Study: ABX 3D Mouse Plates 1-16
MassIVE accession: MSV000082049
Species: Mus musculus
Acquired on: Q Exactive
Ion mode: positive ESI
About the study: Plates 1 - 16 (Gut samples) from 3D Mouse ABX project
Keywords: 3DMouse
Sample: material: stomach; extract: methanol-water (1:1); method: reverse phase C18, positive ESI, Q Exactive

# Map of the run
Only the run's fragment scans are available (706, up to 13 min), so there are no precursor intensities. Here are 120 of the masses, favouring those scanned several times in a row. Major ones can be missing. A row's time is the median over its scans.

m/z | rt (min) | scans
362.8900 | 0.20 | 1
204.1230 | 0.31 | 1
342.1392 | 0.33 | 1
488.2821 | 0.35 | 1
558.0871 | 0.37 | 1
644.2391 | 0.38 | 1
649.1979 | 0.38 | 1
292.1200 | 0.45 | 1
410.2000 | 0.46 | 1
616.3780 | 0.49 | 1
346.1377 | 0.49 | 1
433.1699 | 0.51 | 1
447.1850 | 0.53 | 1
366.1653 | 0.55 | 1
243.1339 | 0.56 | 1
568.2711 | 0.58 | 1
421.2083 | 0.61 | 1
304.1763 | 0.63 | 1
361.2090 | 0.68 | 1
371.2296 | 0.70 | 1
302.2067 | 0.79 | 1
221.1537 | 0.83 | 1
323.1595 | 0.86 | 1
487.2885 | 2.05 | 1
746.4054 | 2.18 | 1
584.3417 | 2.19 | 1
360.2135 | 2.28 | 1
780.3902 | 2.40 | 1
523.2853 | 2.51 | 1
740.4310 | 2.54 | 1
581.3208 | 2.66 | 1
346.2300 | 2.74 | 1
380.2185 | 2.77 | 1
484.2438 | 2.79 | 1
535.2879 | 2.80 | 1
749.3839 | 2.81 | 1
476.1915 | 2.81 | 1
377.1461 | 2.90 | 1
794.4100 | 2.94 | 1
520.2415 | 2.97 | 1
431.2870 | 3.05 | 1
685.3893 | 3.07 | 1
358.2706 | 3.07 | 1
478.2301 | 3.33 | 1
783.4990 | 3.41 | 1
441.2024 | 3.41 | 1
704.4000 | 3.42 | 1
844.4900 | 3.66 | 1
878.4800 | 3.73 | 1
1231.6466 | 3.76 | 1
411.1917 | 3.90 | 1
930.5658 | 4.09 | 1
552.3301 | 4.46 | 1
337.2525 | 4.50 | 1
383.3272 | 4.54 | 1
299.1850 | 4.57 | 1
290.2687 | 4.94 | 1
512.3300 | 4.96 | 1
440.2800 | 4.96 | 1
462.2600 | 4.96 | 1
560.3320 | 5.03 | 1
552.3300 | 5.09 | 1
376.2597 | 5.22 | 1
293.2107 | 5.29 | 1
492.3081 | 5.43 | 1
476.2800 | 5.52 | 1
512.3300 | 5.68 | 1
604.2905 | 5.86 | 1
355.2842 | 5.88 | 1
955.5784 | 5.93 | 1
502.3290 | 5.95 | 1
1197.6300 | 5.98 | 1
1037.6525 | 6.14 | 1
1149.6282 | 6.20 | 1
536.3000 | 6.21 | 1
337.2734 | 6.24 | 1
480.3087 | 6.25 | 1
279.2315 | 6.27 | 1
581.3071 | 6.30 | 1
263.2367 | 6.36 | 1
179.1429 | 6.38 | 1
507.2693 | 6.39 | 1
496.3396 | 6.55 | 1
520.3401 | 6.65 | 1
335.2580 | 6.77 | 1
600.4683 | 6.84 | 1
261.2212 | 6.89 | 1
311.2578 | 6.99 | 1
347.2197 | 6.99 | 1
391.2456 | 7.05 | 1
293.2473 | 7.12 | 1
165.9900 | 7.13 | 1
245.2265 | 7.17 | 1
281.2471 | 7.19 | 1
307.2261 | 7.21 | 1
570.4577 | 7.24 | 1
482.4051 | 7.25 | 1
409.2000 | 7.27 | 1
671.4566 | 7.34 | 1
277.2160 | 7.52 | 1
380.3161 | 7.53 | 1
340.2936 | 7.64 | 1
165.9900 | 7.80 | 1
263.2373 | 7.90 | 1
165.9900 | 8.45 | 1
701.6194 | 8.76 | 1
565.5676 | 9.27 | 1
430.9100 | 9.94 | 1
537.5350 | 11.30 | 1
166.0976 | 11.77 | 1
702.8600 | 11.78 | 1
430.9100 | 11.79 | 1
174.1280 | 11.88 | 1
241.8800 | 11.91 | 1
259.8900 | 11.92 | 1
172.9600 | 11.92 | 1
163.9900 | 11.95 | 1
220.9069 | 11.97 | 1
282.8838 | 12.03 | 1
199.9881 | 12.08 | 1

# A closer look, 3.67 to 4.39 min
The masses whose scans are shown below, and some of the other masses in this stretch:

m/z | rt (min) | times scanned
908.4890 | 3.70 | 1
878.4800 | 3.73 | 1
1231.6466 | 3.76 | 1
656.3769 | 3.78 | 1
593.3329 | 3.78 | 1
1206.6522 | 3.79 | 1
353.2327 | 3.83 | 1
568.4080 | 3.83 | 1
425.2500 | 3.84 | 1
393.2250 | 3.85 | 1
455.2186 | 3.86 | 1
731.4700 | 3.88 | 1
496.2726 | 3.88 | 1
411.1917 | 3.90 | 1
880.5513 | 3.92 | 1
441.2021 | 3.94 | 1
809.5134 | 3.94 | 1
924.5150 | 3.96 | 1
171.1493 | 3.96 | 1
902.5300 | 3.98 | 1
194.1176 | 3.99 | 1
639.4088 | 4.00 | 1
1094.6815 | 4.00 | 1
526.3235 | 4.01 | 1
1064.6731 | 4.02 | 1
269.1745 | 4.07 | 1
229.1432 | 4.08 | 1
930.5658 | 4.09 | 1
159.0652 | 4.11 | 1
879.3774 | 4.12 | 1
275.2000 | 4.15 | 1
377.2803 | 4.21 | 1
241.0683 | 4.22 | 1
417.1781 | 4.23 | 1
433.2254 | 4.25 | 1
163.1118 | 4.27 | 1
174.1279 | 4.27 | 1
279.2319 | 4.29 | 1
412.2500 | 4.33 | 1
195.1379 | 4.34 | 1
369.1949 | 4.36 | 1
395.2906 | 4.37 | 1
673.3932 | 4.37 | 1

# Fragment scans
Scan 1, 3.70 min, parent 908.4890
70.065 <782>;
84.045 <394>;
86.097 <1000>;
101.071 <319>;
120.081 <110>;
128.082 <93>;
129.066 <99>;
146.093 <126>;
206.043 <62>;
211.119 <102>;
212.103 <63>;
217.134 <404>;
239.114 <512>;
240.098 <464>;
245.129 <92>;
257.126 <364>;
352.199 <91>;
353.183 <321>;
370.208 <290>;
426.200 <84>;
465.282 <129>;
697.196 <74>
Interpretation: By mass alone: 146.093 C5H12N3O2+, 129.066 C5H9N2O2+, 128.082 C5H10N3O+, 120.081 C8H10N+, 101.071 C4H9N2O+, 86.097 C5H12N+, 84.045 C4H6NO+, 70.065 C4H8N+.

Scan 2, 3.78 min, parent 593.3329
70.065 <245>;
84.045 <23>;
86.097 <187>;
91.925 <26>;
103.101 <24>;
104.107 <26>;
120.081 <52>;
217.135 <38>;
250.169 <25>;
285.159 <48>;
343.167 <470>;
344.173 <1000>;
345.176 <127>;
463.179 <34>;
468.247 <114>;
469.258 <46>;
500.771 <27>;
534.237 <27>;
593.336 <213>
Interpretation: Likely formula C33H44N4O6 ([M+H]+, ion C33H45N4O6+). Confidence 0.73. Likely class: Tetrapyrroles and derivatives.
Peak formulas, by exact mass: 593.336 = C33H45N4O6+ precursor; 344.173 = C19H24N2O4+•; 343.167 = C19H23N2O4+; 285.159 = C17H21N2O2+; 120.081 = C8H10N+; 86.097 = C5H12N+; 70.065 = C4H8N+
Ranked candidates for C33H44N4O6 [M+H]+: CCC1=C(C)C(Cc2[nH]c(C=C3N=C(CC4NC(=O)C(C)C4CC)C(C)=C3CCC(=O)O)c(CCC(=O)O)c2C)NC1=O (in silico) (16%); other (84%)

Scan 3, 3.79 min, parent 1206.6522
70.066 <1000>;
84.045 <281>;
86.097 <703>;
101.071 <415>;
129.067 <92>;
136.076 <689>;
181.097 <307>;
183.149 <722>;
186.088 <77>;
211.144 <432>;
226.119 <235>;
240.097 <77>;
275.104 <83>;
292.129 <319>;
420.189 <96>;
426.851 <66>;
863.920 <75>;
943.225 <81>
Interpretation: By mass alone: 136.076 C8H10NO+, 101.071 C4H9N2O+, 86.097 C5H12N+, 84.045 C4H6NO+, 70.066 C4H8N+.

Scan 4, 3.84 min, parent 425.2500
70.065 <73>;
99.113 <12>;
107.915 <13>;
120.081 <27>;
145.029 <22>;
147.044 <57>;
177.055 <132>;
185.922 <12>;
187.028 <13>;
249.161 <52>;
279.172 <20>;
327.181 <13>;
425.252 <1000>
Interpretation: By mass alone: 120.081 C8H10N+, 70.065 C4H8N+.

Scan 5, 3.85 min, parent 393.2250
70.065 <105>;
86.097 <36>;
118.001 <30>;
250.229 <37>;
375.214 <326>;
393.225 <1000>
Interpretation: Losses from the precursor: H2O to 375.214. By mass alone: 86.097 C5H12N+, 70.065 C4H8N+.

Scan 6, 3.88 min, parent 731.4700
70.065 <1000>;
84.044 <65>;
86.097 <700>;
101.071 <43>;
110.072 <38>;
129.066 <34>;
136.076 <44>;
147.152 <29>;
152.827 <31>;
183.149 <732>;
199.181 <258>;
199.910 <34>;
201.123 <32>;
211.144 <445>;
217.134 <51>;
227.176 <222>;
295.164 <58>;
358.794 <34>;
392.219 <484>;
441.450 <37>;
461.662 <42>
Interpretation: By mass alone: 86.097 C5H12N+, 84.044 C4H6NO+, 70.065 C4H8N+.

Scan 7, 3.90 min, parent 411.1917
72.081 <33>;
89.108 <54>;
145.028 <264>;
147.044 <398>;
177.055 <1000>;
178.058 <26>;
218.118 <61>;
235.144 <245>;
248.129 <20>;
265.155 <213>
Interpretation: [M+H]+ of C23H26N2O5, probably COc1cc(C=CC(=O)NCCCCNC(=O)C=Cc2ccc(O)cc2)ccc1O. Confidence 0.72. Likely class: Cinnamic acids and derivatives.
Peak formulas, by exact mass: 265.155 = C14H21N2O3+; 235.144 = C13H19N2O2+ (*NCCCCNC(=O)C=Cc1ccc(O)cc1); 218.118 = C13H16NO2+ (*CCCCNC(=O)C=Cc1ccc(O)cc1); 177.055 = C10H9O3+ feruloyl acylium; 147.044 = C9H7O2+ coumaroyl acylium; 145.028 = C9H5O2+; 89.108 = C4H13N2+
Ranked candidates for C23H26N2O5 [M+H]+: COc1cc(C=CC(=O)NCCCCNC(=O)C=Cc2ccc(O)cc2)ccc1O (72%); Coumaroyl feruloylputrescine, COc1cc(C=CC(=O)N(CCCCN)C(=O)C=Cc2ccc(O)cc2)ccc1O (4%); other (24%)

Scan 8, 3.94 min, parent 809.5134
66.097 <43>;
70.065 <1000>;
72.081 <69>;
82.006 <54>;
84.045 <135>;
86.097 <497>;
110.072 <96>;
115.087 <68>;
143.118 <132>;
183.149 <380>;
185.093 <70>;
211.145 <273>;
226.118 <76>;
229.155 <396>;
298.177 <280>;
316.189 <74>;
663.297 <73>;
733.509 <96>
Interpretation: [M+H]+ of C39H68N8O10; a weak lead is CCC(C)C(NC(=O)C(N)CO)C(=O)NC(C(=O)N1CCCC1C(=O)NCC(=O)NC(CC(C)C)C(=O)N1CCCC1C(=O)NC(CC(C)C)C(=O)O)C(C)CC or something close to it. Confidence 0.51.
Peak formulas, by exact mass: 316.189 = C15H22N7O+; 229.155 = C11H21N2O3+; 226.118 = C10H16N3O3+; 211.145 = C11H19N2O2+; 183.149 = C10H19N2O+; 143.118 = C7H15N2O+; 115.087 = C5H11N2O+; 110.072 = C5H8N3+; 86.097 = C5H12N+; 84.045 = C4H6NO+; 72.081 = C4H10N+; 70.065 = C4H8N+

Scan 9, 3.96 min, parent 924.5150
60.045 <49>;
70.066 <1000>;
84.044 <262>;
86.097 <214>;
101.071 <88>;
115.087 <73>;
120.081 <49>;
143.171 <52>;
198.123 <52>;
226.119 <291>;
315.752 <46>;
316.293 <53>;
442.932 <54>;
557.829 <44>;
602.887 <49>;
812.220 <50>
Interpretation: By mass alone: 115.087 C5H11N2O+, 101.071 C4H9N2O+, 86.097 C5H12N+, 84.044 C4H6NO+, 70.066 C4H8N+.

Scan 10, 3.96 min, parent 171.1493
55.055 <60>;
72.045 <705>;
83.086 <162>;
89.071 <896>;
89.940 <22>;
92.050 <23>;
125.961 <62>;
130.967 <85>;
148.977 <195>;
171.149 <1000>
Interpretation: Likely formula C9H18N2O ([M+H]+, ion C9H19N2O+). Confidence 0.90.
Peak formulas, by exact mass: 171.149 = C9H19N2O+ precursor; 89.071 = C3H9N2O+ loss of C6H10; 83.086 = C6H11+ loss of C3H8N2O; 72.045 = C3H6NO+ loss of C6H13N; 55.055 = C4H7+
Ranked candidates for C9H18N2O [M+H]+: 3-Cyclohexyl-1,1-dimethylurea, CN(C)C(=O)NC1CCCCC1 (28%); other (72%)

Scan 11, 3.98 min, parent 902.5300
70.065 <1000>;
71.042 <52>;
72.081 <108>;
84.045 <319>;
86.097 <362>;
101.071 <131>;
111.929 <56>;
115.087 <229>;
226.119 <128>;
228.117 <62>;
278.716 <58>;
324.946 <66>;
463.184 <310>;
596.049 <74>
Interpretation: Likely formula C42H73N9O11 ([M+Na]+, ion C42H73N9NaO11+). Confidence 0.83. Likely class: Polypeptides. Another ion of the same compound would help confirm this.
Peak formulas, by exact mass: 226.119 = C10H16N3O3+; 115.087 = C5H11N2O+; 101.071 = C4H9N2O+; 86.097 = C5H12N+; 84.045 = C4H6NO+; 72.081 = C4H10N+; 70.065 = C4H8N+

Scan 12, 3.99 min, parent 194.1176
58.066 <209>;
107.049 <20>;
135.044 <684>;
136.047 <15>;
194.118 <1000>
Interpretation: Tentatively (4-carboxyphenyl)methyl-trimethylazanium, C[N+](C)(C)Cc1ccc(C(=O)O)cc1 (C11H16NO2, [M]+). Confidence 0.58.
Peak formulas, by exact mass: 194.118 = C11H16NO2+ precursor; 135.044 = C8H7O2+ loss of C3H9N; 58.066 = C3H8N+
Ranked candidates for C11H16NO2 [M]+: (4-carboxyphenyl)methyl-trimethylazanium, C[N+](C)(C)Cc1ccc(C(=O)O)cc1 (58%); (3-carboxyphenyl)methyl-trimethylazanium, C[N+](C)(C)Cc1cccc(C(=O)O)c1 (6%); other (36%)

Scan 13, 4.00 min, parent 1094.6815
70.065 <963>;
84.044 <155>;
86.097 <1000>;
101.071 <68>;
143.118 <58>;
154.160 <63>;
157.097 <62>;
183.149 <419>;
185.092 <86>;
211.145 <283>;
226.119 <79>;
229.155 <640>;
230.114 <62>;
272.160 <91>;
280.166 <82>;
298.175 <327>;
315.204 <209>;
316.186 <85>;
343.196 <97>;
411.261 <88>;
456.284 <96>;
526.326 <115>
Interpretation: By mass alone: 154.160 C10H20N+, 101.071 C4H9N2O+, 86.097 C5H12N+, 84.044 C4H6NO+, 70.065 C4H8N+.

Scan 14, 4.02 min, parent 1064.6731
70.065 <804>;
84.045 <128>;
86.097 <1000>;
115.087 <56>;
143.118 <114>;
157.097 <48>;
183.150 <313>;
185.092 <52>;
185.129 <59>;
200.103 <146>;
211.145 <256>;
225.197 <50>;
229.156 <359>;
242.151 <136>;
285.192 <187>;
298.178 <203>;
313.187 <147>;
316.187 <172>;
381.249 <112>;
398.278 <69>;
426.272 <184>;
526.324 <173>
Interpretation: By mass alone: 143.118 C7H15N2O+, 115.087 C5H11N2O+, 86.097 C5H12N+, 84.045 C4H6NO+, 70.065 C4H8N+.

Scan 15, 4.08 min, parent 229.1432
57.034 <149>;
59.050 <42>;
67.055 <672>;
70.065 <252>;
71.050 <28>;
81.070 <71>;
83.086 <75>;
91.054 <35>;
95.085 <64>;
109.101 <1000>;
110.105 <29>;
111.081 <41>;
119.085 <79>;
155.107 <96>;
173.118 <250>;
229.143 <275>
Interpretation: By mass alone: 173.118 C9H17O3+, 155.107 C9H15O2+, 109.101 C8H13+, 95.085 C7H11+, 83.086 C6H11+, 81.070 C6H9+, 70.065 C4H8N+, 67.055 C5H7+, 57.034 C3H5O+.

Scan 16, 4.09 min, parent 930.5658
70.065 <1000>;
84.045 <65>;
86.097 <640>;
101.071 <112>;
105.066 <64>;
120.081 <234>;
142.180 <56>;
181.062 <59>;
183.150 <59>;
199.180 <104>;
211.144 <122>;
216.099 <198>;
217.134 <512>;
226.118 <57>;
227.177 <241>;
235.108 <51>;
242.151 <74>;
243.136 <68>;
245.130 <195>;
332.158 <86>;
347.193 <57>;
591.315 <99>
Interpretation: Likely formula C46H75N9O11 ([M+H]+, ion C46H76N9O11+). Confidence 0.91.
Peak formulas, by exact mass: 245.130 = C14H17N2O2+; 243.136 = C12H15N6+; 242.151 = C11H20N3O3+; 235.108 = C12H15N2O3+; 227.177 = C12H23N2O2+; 226.118 = C10H16N3O3+; 217.134 = C13H17N2O+; 216.099 = C9H10N7+; 211.144 = C11H19N2O2+; 199.180 = C11H23N2O+; 183.150 = C10H19N2O+; 181.062 = C8H9N2O3+; 120.081 = C8H10N+; 105.066 = C3H9N2O2+; 101.071 = C4H9N2O+; 86.097 = C5H12N+; 84.045 = C4H6NO+; 70.065 = C4H8N+

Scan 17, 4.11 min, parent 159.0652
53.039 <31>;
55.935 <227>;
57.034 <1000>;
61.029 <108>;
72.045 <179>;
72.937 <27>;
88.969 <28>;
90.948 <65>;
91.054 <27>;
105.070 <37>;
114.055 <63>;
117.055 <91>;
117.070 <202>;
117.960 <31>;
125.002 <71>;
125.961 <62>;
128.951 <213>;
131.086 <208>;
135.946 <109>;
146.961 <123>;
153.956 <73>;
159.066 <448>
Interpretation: Ion formula probably C7H11O4+.

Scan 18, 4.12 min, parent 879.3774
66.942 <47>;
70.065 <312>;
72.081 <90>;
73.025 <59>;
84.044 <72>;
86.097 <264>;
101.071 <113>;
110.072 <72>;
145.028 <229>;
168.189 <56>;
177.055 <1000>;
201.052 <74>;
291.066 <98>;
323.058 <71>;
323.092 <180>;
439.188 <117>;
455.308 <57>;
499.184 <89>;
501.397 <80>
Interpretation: By mass alone: 101.071 C4H9N2O+, 86.097 C5H12N+, 84.044 C4H6NO+, 72.081 C4H10N+, 70.065 C4H8N+.

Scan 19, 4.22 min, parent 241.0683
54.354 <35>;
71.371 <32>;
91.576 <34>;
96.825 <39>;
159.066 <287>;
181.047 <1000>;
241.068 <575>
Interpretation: Tentatively triacetin, CC(=O)OCC(COC(C)=O)OC(C)=O (C9H14O6, [M+Na]+). Confidence 0.69. Likely class: Glycerolipids.
Peak formulas, by exact mass: 241.068 = C9H14NaO6+ precursor; 181.047 = C7H10NaO4+ loss of C2H4O2; 159.066 = C7H11O4+ loss of C2H3NaO2
Ranked candidates for C9H14O6 [M+Na]+: triacetin, CC(=O)OCC(COC(C)=O)OC(C)=O (69%); other (31%)

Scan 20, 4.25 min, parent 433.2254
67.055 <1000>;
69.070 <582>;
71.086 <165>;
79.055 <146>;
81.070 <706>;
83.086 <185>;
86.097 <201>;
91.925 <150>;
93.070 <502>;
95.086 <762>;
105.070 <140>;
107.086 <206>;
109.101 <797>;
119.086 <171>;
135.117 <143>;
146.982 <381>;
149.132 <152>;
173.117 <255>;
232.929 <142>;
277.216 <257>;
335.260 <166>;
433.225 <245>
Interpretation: Candidate ion formulas, none certain: C24H34ClN2O3+, score 0.11. By mass alone: 149.132 C11H17+, 135.117 C10H15+, 119.086 C9H11+, 109.101 C8H13+, 107.086 C8H11+, 105.070 C8H9+, 95.086 C7H11+, 93.070 C7H9+, 86.097 C5H12N+, 83.086 C6H11+, 81.070 C6H9+, 79.055 C6H7+, 71.086 C5H11+, 69.070 C5H9+, 67.055 C5H7+.

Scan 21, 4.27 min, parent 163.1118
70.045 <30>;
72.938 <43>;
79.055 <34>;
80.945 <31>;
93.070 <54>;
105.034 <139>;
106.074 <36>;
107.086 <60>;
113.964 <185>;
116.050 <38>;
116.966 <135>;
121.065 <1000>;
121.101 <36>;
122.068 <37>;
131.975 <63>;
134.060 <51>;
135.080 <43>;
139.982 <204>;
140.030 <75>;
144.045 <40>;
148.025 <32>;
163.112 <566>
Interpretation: Likely formula C11H14O ([M+H]+, ion C11H15O+). Confidence 0.86.
Peak formulas, by exact mass: 163.112 = C11H15O+ precursor; 135.080 = C9H11O+ loss of C2H4; 121.065 = C8H9O+ loss of C3H6; 107.086 = C8H11+ loss of C3H4O; 105.034 = C7H5O+ loss of C4H10; 93.070 = C7H9+ loss of C4H6O
Ranked candidates for C11H14O [M+H]+: 4'-Isopropylacetophenone, CC(=O)c1ccc(C(C)C)cc1 (44%); other (56%)

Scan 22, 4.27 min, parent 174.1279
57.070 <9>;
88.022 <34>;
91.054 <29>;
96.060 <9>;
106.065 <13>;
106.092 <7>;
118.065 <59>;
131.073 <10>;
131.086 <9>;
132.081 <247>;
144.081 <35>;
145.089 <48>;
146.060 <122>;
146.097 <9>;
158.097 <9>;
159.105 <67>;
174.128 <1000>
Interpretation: Likely 2,2,4-Trimethyl-1,2-dihydroquinoline, CC1=CC(C)(C)Nc2ccccc21 or a close isomer (C12H15N, [M+H]+). Confidence 0.72.
Peak formulas, by exact mass: 174.128 = C12H16N+ precursor; 159.105 = C11H13N+•; 145.089 = C10H11N+•; 144.081 = C10H10N+ loss of C2H6; 132.081 = C9H10N+ loss of C3H6; 118.065 = C8H8N+ loss of C4H8; 106.065 = C7H8N+ loss of C5H8; 91.054 = C7H7+ loss of C5H9N
Ranked candidates for C12H15N [M+H]+: 2,2,4-Trimethyl-1,2-dihydroquinoline, CC1=CC(C)(C)Nc2ccccc21 (44%); other (56%)

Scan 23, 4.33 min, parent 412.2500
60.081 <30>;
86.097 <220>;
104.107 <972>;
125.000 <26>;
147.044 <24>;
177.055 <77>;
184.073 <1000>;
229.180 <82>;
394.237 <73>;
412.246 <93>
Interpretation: Candidate ion formulas, none certain: C25H34NO4+, score 0.75. If right, neutral C25H33NO4, [M+H]+. Assuming C25H34NO4+: assigned product ions: 394.237 C25H32NO3+, 229.180 C13H25O3+, 177.055 C10H9O3+, 104.107 C5H14NO+, 86.097 C5H12N+.

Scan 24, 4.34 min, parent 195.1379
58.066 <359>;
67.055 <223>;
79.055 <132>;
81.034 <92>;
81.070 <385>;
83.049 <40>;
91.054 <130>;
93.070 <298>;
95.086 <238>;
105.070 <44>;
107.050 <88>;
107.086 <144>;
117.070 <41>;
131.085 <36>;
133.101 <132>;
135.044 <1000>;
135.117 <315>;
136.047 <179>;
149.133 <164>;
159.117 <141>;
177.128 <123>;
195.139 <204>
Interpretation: Ion formula C12H19O2+; adduct and structure open. Confidence 1.00.
Peak formulas, by exact mass: 195.139 = C12H19O2+ precursor; 177.128 = C12H17O+ loss of H2O; 159.117 = C12H15+ loss of 2 H2O; 149.133 = C11H17+ loss of CH2O2; 135.117 = C10H15+ loss of C2H4O2; 133.101 = C10H13+ loss of C2H6O2; 117.070 = C9H9+; 107.086 = C8H11+ loss of C4H8O2; 107.050 = C7H7O+ loss of C5H12O; 105.070 = C8H9+ loss of C4H10O2; 95.086 = C7H11+; 93.070 = C7H9+; 91.054 = C7H7+; 83.049 = C5H7O+; 81.070 = C6H9+; 81.034 = C5H5O+; 79.055 = C6H7+; 67.055 = C5H7+

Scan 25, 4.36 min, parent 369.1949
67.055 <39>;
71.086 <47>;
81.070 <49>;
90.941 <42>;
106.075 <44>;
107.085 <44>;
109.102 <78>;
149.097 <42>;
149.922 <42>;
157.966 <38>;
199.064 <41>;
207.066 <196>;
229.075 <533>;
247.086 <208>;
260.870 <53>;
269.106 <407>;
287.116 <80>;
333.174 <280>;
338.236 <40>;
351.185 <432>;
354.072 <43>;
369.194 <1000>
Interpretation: Ion formula probably C17H29N4O3S+. This scan alone may not settle the call. Confidence 0.68.
Peak formulas, by exact mass: 369.194 = C17H29N4O3S+ precursor; 351.185 = C17H27N4O2S+ loss of H2O; 333.174 = C17H25N4OS+ loss of 2 H2O; 287.116 = C11H19N4O3S+ loss of C6H10; 269.106 = C11H17N4O2S+; 247.086 = C8H15N4O3S+; 229.075 = C8H13N4O2S+; 199.064 = C7H11N4OS+; 157.966 = C3N3O3S+; 149.097 = C10H13O+; 109.102 = C8H13+; 107.085 = C8H11+; 81.070 = C6H9+; 71.086 = C5H11+; 67.055 = C5H7+

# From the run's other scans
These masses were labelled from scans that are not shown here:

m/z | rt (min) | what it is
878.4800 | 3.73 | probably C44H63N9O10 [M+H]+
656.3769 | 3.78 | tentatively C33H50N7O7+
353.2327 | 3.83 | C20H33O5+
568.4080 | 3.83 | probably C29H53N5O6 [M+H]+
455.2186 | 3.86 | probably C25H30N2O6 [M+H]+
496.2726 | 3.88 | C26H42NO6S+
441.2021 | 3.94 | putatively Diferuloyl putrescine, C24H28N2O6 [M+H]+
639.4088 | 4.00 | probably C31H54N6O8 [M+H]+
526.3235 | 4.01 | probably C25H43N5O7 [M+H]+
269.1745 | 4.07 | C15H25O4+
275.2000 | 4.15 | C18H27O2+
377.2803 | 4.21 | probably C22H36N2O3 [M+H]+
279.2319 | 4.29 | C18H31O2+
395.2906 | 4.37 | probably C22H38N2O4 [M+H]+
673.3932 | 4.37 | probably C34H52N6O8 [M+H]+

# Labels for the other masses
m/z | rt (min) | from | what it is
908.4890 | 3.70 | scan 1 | not assigned
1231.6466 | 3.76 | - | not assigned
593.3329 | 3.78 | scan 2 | probably C33H44N4O6 [M+H]+
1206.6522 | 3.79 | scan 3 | not assigned
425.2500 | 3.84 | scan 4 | not assigned
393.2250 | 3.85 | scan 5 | not assigned
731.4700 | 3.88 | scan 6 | not assigned
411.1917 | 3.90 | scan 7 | likely COc1cc(C=CC(=O)NCCCCNC(=O)C=Cc2ccc(O)cc2)ccc1O, C23H26N2O5 [M+H]+
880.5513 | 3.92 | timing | probably [M+H]+ of the molecule that gives 902.5300 (C42H73N9O11)
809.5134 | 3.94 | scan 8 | tentatively CCC(C)C(NC(=O)C(N)CO)C(=O)NC(C(=O)N1CCCC1C(=O)NCC(=O)NC(CC(C)C)C(=O)N1CCCC1C(=O)NC(CC(C)C)C(=O)O)C(C)CC or an isomer, C39H68N8O10 [M+H]+
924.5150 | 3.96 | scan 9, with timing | probably [M+2Na-H]+ of the molecule that gives 902.5300 (C42H73N9O11)
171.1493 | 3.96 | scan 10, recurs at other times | probably C9H18N2O [M+H]+ (perhaps background, or a peak's tail)
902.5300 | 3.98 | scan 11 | probably C42H73N9O11 [M+Na]+
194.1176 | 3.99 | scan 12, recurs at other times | tentatively (4-carboxyphenyl)methyl-trimethylazanium, C11H16NO2 [M]+, usually a lab contaminant (perhaps background, or a peak's tail)
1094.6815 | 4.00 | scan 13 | not assigned
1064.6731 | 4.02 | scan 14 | not assigned
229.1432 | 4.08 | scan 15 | not assigned
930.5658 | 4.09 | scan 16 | probably C46H75N9O11 [M+H]+
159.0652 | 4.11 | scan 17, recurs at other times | tentatively C7H11O4+ (perhaps background, or a peak's tail)
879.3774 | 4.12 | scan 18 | not assigned
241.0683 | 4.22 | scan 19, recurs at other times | tentatively triacetin, C9H14O6 [M+Na]+ (perhaps background, or a peak's tail)
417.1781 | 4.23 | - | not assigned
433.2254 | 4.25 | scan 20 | not assigned
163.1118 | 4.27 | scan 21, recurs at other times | probably C11H14O [M+H]+ (perhaps background, or a peak's tail)
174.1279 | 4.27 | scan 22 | likely 2,2,4-Trimethyl-1,2-dihydroquinoline or an isomer, C12H15N [M+H]+, usually a lab contaminant
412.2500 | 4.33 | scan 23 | not assigned
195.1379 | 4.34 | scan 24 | C12H19O2+
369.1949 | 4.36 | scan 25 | tentatively C17H29N4O3S+

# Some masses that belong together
- At 3.98 min, 3 masses probably come from one molecule, C42H73N9O11: 902.5300 [M+Na]+, 880.5513 [M+H]+ and 924.5150 [M+2Na-H]+.